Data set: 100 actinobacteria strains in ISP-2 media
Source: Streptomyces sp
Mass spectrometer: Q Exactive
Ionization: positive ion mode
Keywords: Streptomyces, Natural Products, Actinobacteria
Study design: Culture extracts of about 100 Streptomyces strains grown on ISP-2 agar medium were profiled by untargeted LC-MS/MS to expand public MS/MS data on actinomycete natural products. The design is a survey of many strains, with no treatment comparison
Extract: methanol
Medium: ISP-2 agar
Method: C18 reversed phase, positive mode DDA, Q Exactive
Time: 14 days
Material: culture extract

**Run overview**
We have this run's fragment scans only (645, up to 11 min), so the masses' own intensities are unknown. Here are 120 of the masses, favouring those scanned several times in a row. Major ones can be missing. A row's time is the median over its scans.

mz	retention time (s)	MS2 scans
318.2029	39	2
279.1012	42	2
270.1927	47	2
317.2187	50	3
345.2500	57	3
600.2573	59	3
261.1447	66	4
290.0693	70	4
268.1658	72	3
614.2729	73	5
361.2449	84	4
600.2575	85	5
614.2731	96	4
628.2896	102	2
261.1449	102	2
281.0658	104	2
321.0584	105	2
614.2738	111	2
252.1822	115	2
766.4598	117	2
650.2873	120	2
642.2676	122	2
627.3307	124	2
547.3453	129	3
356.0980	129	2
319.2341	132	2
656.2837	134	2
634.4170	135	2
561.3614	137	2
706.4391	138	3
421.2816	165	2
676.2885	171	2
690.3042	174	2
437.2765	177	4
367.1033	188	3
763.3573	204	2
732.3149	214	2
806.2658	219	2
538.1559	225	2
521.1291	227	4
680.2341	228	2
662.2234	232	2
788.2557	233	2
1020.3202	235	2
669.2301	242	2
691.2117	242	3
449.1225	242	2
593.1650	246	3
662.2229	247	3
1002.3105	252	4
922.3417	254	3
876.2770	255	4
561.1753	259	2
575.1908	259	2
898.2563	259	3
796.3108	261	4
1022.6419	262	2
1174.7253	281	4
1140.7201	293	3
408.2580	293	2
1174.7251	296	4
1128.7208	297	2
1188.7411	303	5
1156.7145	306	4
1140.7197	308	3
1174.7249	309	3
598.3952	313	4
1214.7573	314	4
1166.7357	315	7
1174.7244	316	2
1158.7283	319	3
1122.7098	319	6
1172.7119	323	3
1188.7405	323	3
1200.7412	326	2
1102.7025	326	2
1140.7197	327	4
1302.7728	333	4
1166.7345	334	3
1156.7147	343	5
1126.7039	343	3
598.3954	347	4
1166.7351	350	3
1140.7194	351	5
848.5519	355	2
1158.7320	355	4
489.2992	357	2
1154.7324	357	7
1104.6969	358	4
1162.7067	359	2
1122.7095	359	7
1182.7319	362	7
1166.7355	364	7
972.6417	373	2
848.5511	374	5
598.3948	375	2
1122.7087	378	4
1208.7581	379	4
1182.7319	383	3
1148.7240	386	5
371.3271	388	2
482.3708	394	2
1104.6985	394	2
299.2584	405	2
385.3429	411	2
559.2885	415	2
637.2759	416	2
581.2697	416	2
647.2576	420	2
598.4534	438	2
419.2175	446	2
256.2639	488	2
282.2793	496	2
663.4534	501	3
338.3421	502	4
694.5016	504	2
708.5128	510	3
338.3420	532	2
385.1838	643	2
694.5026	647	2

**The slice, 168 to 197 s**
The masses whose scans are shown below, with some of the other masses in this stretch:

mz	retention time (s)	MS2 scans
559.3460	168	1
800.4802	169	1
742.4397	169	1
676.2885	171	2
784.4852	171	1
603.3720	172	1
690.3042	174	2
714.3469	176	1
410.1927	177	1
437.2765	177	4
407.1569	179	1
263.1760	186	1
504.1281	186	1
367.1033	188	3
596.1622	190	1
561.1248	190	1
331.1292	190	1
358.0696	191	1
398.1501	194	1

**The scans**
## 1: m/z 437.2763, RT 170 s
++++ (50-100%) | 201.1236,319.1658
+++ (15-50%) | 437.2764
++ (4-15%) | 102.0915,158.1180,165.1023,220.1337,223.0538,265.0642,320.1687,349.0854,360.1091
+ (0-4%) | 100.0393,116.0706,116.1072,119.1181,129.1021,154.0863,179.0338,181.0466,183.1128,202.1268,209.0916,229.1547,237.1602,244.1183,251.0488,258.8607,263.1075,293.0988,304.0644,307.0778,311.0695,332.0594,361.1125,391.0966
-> [M+H]+ of C22H36N4O5, probably legonoxamine D, NCCCCCN(O)C(=O)CCC(=O)NCCCCCN(O)C(=O)Cc1ccccc1. Likely class: Benzene and substituted derivatives.
Assigned peaks:
  437.2764 precursor
  319.1658 C17H23N2O4+
  220.1337 C13H18NO2+
  201.1236 C9H17N2O3+
  165.1023 C9H13N2O+
  158.1180 C8H16NO2+
  102.0915 C5H12NO+
Chance of each structure for C22H36N4O5 [M+H]+:
  legonoxamine D, NCCCCCN(O)C(=O)CCC(=O)NCCCCCN(O)C(=O)Cc1ccccc1 (0.85)
  none of these (0.15)

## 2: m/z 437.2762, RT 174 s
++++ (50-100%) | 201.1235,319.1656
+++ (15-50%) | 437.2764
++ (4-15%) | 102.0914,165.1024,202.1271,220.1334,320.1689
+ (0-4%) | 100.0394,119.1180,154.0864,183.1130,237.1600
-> [M+H]+ of C22H36N4O5, probably legonoxamine D, NCCCCCN(O)C(=O)CCC(=O)NCCCCCN(O)C(=O)Cc1ccccc1. Likely class: Benzene and substituted derivatives.
Assigned peaks:
  437.2764 precursor
  319.1656 C17H23N2O4+
  220.1334 C13H18NO2+
  201.1235 C9H17N2O3+
  165.1024 C9H13N2O+
  102.0914 C5H12NO+
Chance of each structure for C22H36N4O5 [M+H]+:
  legonoxamine D, NCCCCCN(O)C(=O)CCC(=O)NCCCCCN(O)C(=O)Cc1ccccc1 (0.86)
  none of these (0.14)

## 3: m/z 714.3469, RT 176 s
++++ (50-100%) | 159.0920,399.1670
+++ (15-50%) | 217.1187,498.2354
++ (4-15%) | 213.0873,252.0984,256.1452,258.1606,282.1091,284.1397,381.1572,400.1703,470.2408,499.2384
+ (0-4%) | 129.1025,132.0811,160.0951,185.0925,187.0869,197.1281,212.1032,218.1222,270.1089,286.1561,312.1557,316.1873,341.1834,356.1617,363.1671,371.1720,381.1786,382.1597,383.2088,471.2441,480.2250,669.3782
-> Likely formula C34H47N7O10 ([M+H]+, ion C34H48N7O10+). Likely class: Polypeptides.
Assigned peaks:
  284.1397 C16H18N3O2+
  258.1606 C15H20N3O+
  256.1452 C15H18N3O+
  159.0920 C10H11N2+
Chance of each structure for C34H47N7O10 [M+H]+:
  CC(C)C(NC(=O)C(Cc1c[nH]c2ccccc12)NC(=O)C1CCCN1C(=O)C(N)CC(=O)O)C(=O)N1CCCC1C(=O)NC(C(=O)O)C(C)O (in silico) (0.10)
  none of these (0.90)

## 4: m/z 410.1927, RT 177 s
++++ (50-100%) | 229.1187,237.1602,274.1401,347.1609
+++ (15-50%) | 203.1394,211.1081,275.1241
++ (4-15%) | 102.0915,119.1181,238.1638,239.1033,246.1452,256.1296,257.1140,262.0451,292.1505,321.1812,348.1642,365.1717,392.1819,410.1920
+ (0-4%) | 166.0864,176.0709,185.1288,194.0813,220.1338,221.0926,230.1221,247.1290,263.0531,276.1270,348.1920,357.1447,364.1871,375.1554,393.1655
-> Likely formula C19H27N3O7 ([M+H]+, ion C19H28N3O7+).
Assigned peaks:
  410.1920 precursor
  392.1819 C19H26N3O6+ (loss of H2O)
  365.1717 C18H25N2O6+ (loss of CH3NO)
  347.1609 C18H23N2O5+ (loss of CH5NO2)
  321.1812 C17H25N2O4+ (loss of C2H3NO3)
  292.1505 C11H22N3O6+
  275.1241 C11H19N2O6+
  274.1401 C11H20N3O5+
  257.1140 C11H17N2O5+
  256.1296 C11H18N3O4+
  246.1452 C10H20N3O4+
  239.1033 C11H15N2O4+
  237.1602 C13H21N2O2+
  229.1187 C10H17N2O4+
  211.1081 C10H15N2O3+
  203.1394 C9H19N2O3+
  119.1181 C5H15N2O+
  102.0915 C5H12NO+

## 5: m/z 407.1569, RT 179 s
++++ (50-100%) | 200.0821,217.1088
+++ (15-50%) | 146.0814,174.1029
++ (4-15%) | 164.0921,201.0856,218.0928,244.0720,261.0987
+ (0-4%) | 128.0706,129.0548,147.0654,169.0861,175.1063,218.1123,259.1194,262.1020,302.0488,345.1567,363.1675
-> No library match. Tentative formulas, best first: C18H23N4O7+ 0.18. Mass differences fit C6H10O4 to 261.0987. By mass alone: 146.0814 C6H12NO3+.

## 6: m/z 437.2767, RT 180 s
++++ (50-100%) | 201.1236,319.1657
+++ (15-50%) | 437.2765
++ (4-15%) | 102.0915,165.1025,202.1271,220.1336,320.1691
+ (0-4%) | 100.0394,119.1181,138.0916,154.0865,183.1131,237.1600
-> [M+H]+ of C22H36N4O5, probably legonoxamine D, NCCCCCN(O)C(=O)CCC(=O)NCCCCCN(O)C(=O)Cc1ccccc1. Likely class: Benzene and substituted derivatives.
Assigned peaks:
  437.2765 precursor
  319.1657 C17H23N2O4+
  220.1336 C13H18NO2+
  201.1236 C9H17N2O3+
  165.1025 C9H13N2O+
  102.0915 C5H12NO+
Chance of each structure for C22H36N4O5 [M+H]+:
  legonoxamine D, NCCCCCN(O)C(=O)CCC(=O)NCCCCCN(O)C(=O)Cc1ccccc1 (0.86)
  none of these (0.14)

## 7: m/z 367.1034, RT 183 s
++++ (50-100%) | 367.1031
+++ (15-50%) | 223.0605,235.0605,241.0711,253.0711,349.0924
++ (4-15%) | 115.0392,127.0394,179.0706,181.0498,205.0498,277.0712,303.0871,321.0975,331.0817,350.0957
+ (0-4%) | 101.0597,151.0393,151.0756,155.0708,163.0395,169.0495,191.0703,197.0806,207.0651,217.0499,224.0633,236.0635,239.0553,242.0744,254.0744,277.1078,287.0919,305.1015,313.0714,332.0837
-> Likely formula C17H18O9 ([M+H]+, ion C17H19O9+).
Assigned peaks:
  367.1031 precursor
  349.0924 C17H17O8+ (loss of H2O)
  331.0817 C17H15O7+ (loss of 2 H2O)
  321.0975 C16H17O7+ (loss of CH2O2)
  313.0714 C17H13O6+ (loss of 3 H2O)
  305.1015 C16H17O6+ (loss of CH2O3)
  303.0871 C16H15O6+ (loss of CH2O2 + H2O)
  287.0919 C16H15O5+ (loss of CH4O4)
  277.1078 C15H17O5+ (loss of C2H2O4)
  277.0712 C14H13O6+ (loss of C3H6O3)
  253.0711 C12H13O6+
  241.0711 C11H13O6+
  235.0605 C12H11O5+
  223.0605 C11H11O5+
  217.0499 C12H9O4+
  205.0498 C11H9O4+
  181.0498 C9H9O4+
  179.0706 C10H11O3+
  151.0393 C8H7O3+
  127.0394 C6H7O3+
  115.0392 C5H7O3+

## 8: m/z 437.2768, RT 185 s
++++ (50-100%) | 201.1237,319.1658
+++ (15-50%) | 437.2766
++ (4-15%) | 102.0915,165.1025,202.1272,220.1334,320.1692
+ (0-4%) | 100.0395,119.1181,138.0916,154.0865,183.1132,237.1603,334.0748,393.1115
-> [M+H]+ of C22H36N4O5, probably legonoxamine D, NCCCCCN(O)C(=O)CCC(=O)NCCCCCN(O)C(=O)Cc1ccccc1. Likely class: Benzene and substituted derivatives.
Assigned peaks:
  437.2766 precursor
  319.1658 C17H23N2O4+
  220.1334 C13H18NO2+
  201.1237 C9H17N2O3+
  165.1025 C9H13N2O+
  102.0915 C5H12NO+
Chance of each structure for C22H36N4O5 [M+H]+:
  legonoxamine D, NCCCCCN(O)C(=O)CCC(=O)NCCCCCN(O)C(=O)Cc1ccccc1 (0.86)
  none of these (0.14)

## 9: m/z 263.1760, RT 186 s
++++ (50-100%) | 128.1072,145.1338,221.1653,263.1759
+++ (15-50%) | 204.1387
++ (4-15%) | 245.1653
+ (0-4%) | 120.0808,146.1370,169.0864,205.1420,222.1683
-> [M+H]+ of C15H22N2O2, probably N1-acetyl-N7-phenylacetyl cadaverine, CC(=O)NCCCCCNC(=O)Cc1ccccc1. Likely class: Benzene and substituted derivatives.
Assigned peaks:
  263.1759 precursor
  245.1653 C15H21N2O+ (loss of H2O)
  221.1653 C13H21N2O+ (loss of C2H2O)
  204.1387 C13H18NO+ (loss of C2H5NO)
  145.1338 C7H17N2O+
  128.1072 C7H14NO+
Chance of each structure for C15H22N2O2 [M+H]+:
  N1-acetyl-N7-phenylacetyl cadaverine, CC(=O)NCCCCCNC(=O)Cc1ccccc1 (0.80)
  none of these (0.20)

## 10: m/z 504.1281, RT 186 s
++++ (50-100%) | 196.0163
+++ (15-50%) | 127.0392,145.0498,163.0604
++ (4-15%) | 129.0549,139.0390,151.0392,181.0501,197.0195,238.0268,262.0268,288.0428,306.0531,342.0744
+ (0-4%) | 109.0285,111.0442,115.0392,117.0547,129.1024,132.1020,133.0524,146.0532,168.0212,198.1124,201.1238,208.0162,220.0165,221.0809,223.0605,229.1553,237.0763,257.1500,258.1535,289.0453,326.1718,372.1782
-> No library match. Tentative formulas, best first: C27H22NO9+ 0.49. Mass differences fit C6H10O5 to 342.0744. By mass alone: 129.0549 C6H9O3+, 127.0392 C6H7O3+.

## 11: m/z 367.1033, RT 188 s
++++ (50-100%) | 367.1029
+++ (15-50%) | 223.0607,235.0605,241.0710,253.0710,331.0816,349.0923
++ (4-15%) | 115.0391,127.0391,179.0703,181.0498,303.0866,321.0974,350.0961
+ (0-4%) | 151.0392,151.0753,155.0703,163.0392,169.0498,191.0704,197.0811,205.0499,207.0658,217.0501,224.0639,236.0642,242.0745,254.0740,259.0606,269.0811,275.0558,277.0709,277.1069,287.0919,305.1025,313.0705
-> Likely formula C17H18O9 ([M+H]+, ion C17H19O9+).
Assigned peaks:
  367.1029 precursor
  349.0923 C17H17O8+ (loss of H2O)
  331.0816 C17H15O7+ (loss of 2 H2O)
  321.0974 C16H17O7+ (loss of CH2O2)
  313.0705 C17H13O6+ (loss of 3 H2O)
  305.1025 C16H17O6+ (loss of CH2O3)
  303.0866 C16H15O6+ (loss of CH2O2 + H2O)
  277.1069 C15H17O5+ (loss of C2H2O4)
  277.0709 C14H13O6+ (loss of C3H6O3)
  253.0710 C12H13O6+
  241.0710 C11H13O6+
  235.0605 C12H11O5+
  223.0607 C11H11O5+
  217.0501 C12H9O4+
  205.0499 C11H9O4+
  181.0498 C9H9O4+
  179.0703 C10H11O3+
  169.0498 C8H9O4+
  127.0391 C6H7O3+
  115.0391 C5H7O3+

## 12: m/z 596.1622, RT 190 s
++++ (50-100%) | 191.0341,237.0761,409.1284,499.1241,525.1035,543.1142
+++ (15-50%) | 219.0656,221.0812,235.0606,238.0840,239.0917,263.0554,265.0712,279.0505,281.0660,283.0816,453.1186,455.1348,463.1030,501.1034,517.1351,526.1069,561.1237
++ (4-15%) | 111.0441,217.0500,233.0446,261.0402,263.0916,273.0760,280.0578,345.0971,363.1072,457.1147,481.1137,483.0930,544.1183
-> Likely formula C26H26O15 ([M+NH4]+, ion C26H30NO15+).
Assigned peaks:
  561.1237 C26H25O14+ (loss of H2O + NH3)
  543.1142 C26H23O13+ (loss of 2 H2O + NH3)
  525.1035 C26H21O12+
  517.1351 C25H25O12+ (loss of CH5NO3)
  501.1034 C24H21O12+
  499.1241 C25H23O11+
  483.0930 C24H19O11+
  481.1137 C25H21O10+
  463.1030 C25H19O9+
  457.1147 C23H21O10+
  455.1348 C24H23O9+
  453.1186 C24H21O9+
  409.1284 C23H21O7+
  363.1072 C18H19O8+
  345.0971 C18H17O7+
  283.0816 C13H15O7+
  281.0660 C13H13O7+
  280.0578 C13H12O7+•
  279.0505 C13H11O7+
  273.0760 C15H13O5+
  265.0712 C13H13O6+
  263.0916 C14H15O5+
  263.0554 C13H11O6+
  261.0402 C13H9O6+
  239.0917 C12H15O5+
  238.0840 C12H14O5+•
  237.0761 C12H13O5+
  235.0606 C12H11O5+
  233.0446 C12H9O5+
  221.0812 C12H13O4+
  219.0656 C12H11O4+
  217.0500 C12H9O4+
  191.0341 C10H7O4+
  111.0441 C6H7O2+

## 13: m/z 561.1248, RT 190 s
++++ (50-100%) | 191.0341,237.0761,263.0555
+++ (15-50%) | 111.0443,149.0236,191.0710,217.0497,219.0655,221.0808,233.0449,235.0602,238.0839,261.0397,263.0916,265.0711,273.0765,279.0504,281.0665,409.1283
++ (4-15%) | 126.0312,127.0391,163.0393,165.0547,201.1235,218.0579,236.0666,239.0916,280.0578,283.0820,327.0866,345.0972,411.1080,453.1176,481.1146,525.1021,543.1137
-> Comes out with scan 12, and together they fit one molecule, C26H26O15, as [M+NH4]+ there and [M+H-H2O]+ here. So this ion is probably C26H25O14+.
Assigned peaks:
  543.1137 C26H23O13+ (loss of H2O)
  525.1021 C26H21O12+ (loss of 2 H2O)
  481.1146 C25H21O10+ (loss of CH4O4)
  453.1176 C24H21O9+
  411.1080 C22H19O8+
  409.1283 C23H21O7+
  345.0972 C18H17O7+
  327.0866 C18H15O6+
  283.0820 C13H15O7+
  281.0665 C13H13O7+
  279.0504 C13H11O7+
  273.0765 C15H13O5+
  265.0711 C13H13O6+
  263.0916 C14H15O5+
  263.0555 C13H11O6+
  261.0397 C13H9O6+
  239.0916 C12H15O5+
  238.0839 C12H14O5+•
  237.0761 C12H13O5+
  235.0602 C12H11O5+
  233.0449 C12H9O5+
  221.0808 C12H13O4+
  219.0655 C12H11O4+
  218.0579 C12H10O4+•
  217.0497 C12H9O4+
  191.0710 C11H11O3+
  191.0341 C10H7O4+
  165.0547 C9H9O3+
  163.0393 C9H7O3+
  149.0236 C8H5O3+
  127.0391 C6H7O3+
  126.0312 C6H6O3+•
  111.0443 C6H7O2+

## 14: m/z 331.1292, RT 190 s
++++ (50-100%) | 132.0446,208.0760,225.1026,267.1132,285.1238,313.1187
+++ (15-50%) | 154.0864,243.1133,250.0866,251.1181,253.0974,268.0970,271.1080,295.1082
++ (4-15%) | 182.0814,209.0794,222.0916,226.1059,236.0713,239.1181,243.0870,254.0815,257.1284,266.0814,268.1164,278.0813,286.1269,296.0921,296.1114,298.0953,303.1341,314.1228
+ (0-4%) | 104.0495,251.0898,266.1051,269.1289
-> Likely formula C17H18N2O5 ([M+H]+, ion C17H19N2O5+).
Assigned peaks:
  313.1187 C17H17N2O4+ (loss of H2O)
  303.1341 C16H19N2O4+ (loss of CO)
  296.0921 C17H14NO4+ (loss of H2O + NH3)
  295.1082 C17H15N2O3+ (loss of 2 H2O)
  285.1238 C16H17N2O3+ (loss of CH2O2)
  278.0813 C17H12NO3+ (loss of 2 H2O + NH3)
  271.1080 C15H15N2O3+ (loss of C2H4O2)
  268.0970 C16H14NO3+ (loss of CH5NO2)
  267.1132 C16H15N2O2+ (loss of CH2O2 + H2O)
  266.0814 C16H12NO3+
  257.1284 C15H17N2O2+ (loss of C2H2O3)
  254.0815 C15H12NO3+ (loss of C2H7NO2)
  253.0974 C15H13N2O2+ (loss of C2H6O3)
  251.1181 C16H15N2O+ (loss of CH4O4)
  250.0866 C16H12NO2+
  243.1133 C14H15N2O2+ (loss of C3H4O3)
  239.1181 C15H15N2O+ (loss of C2H4O4)
  236.0713 C15H10NO2+
  225.1026 C14H13N2O+
  222.0916 C15H12NO+
  208.0760 C14H10NO+
  182.0814 C9H12NO3+
  154.0864 C8H12NO2+
  132.0446 C8H6NO+

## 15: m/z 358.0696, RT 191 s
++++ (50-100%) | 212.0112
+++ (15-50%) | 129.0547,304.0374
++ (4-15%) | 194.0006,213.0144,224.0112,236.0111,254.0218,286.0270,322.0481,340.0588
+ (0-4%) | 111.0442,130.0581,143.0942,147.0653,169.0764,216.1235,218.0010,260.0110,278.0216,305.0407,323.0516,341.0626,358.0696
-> Best ion formula, uncertain: C15H17ClNO7+.
Assigned peaks:
  358.0696 precursor
  340.0588 C15H15ClNO6+ (loss of H2O)
  322.0481 C15H13ClNO5+ (loss of 2 H2O)
  304.0374 C15H11ClNO4+ (loss of 3 H2O)
  286.0270 C15H9ClNO3+
  254.0218 C11H9ClNO4+
  236.0111 C11H7ClNO3+
  224.0112 C10H7ClNO3+
  212.0112 C9H7ClNO3+
  194.0006 C9H5ClNO2+
  129.0547 C6H9O3+

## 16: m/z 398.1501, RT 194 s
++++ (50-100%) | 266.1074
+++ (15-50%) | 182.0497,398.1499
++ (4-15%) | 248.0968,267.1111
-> [M+H]+ of C16H23N5O5S, probably 2-Methylthioribosyl-trans-zeatin, CSc1nc(NCC=C(C)CO)c2ncn(C3OC(CO)C(O)C3O)c2n1.
Assigned peaks:
  398.1499 precursor
  266.1074 C11H16N5OS+
  248.0968 C11H14N5S+
  182.0497 C6H8N5S+
Chance of each structure for C16H23N5O5S [M+H]+:
  2-Methylthioribosyl-trans-zeatin, CSc1nc(NCC=C(C)CO)c2ncn(C3OC(CO)C(O)C3O)c2n1 (0.71)
  none of these (0.29)

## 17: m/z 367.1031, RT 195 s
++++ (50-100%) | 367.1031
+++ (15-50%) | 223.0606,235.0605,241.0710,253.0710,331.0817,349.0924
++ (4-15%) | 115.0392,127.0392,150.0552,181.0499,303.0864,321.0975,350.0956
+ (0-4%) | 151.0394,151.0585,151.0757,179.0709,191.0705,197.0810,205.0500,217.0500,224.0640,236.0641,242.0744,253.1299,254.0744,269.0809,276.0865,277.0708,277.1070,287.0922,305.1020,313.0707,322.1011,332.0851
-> Likely formula C17H18O9 ([M+H]+, ion C17H19O9+).
Assigned peaks:
  367.1031 precursor
  349.0924 C17H17O8+ (loss of H2O)
  331.0817 C17H15O7+ (loss of 2 H2O)
  321.0975 C16H17O7+ (loss of CH2O2)
  313.0707 C17H13O6+ (loss of 3 H2O)
  305.1020 C16H17O6+ (loss of CH2O3)
  303.0864 C16H15O6+ (loss of CH2O2 + H2O)
  287.0922 C16H15O5+ (loss of CH4O4)
  277.1070 C15H17O5+ (loss of C2H2O4)
  277.0708 C14H13O6+ (loss of C3H6O3)
  253.0710 C12H13O6+
  241.0710 C11H13O6+
  235.0605 C12H11O5+
  223.0606 C11H11O5+
  217.0500 C12H9O4+
  205.0500 C11H9O4+
  197.0810 C10H13O4+
  181.0499 C9H9O4+
  179.0709 C10H11O3+
  127.0392 C6H7O3+
  115.0392 C5H7O3+

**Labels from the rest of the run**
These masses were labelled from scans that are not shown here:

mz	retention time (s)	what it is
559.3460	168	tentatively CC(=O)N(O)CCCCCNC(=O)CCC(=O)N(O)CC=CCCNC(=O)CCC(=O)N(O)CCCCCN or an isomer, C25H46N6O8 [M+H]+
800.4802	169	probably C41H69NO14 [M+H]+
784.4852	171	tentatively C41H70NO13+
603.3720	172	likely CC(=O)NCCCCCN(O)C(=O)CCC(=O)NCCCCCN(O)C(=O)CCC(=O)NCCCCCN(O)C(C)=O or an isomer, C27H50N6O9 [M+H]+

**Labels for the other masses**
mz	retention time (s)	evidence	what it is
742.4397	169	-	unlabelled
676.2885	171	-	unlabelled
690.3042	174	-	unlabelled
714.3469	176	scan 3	probably C34H47N7O10 [M+H]+
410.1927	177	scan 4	probably C19H27N3O7 [M+H]+
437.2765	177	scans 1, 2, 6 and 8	likely legonoxamine D, C22H36N4O5 [M+H]+
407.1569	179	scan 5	unlabelled
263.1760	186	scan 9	likely N1-acetyl-N7-phenylacetyl cadaverine, C15H22N2O2 [M+H]+
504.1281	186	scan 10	unlabelled
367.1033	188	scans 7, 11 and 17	probably C17H18O9 [M+H]+
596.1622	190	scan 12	probably C26H26O15 [M+NH4]+
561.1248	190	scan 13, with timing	probably [M+H-H2O]+ of the molecule that gives 596.1622 (C26H26O15)
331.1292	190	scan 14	probably C17H18N2O5 [M+H]+
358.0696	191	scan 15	tentatively C15H17ClNO7+
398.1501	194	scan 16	likely 2-Methylthioribosyl-trans-zeatin, C16H23N5O5S [M+H]+

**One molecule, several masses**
- At 190 s, 2 masses probably come from one molecule, C26H26O15: 596.1622 [M+NH4]+ and 561.1248 [M+H-H2O]+.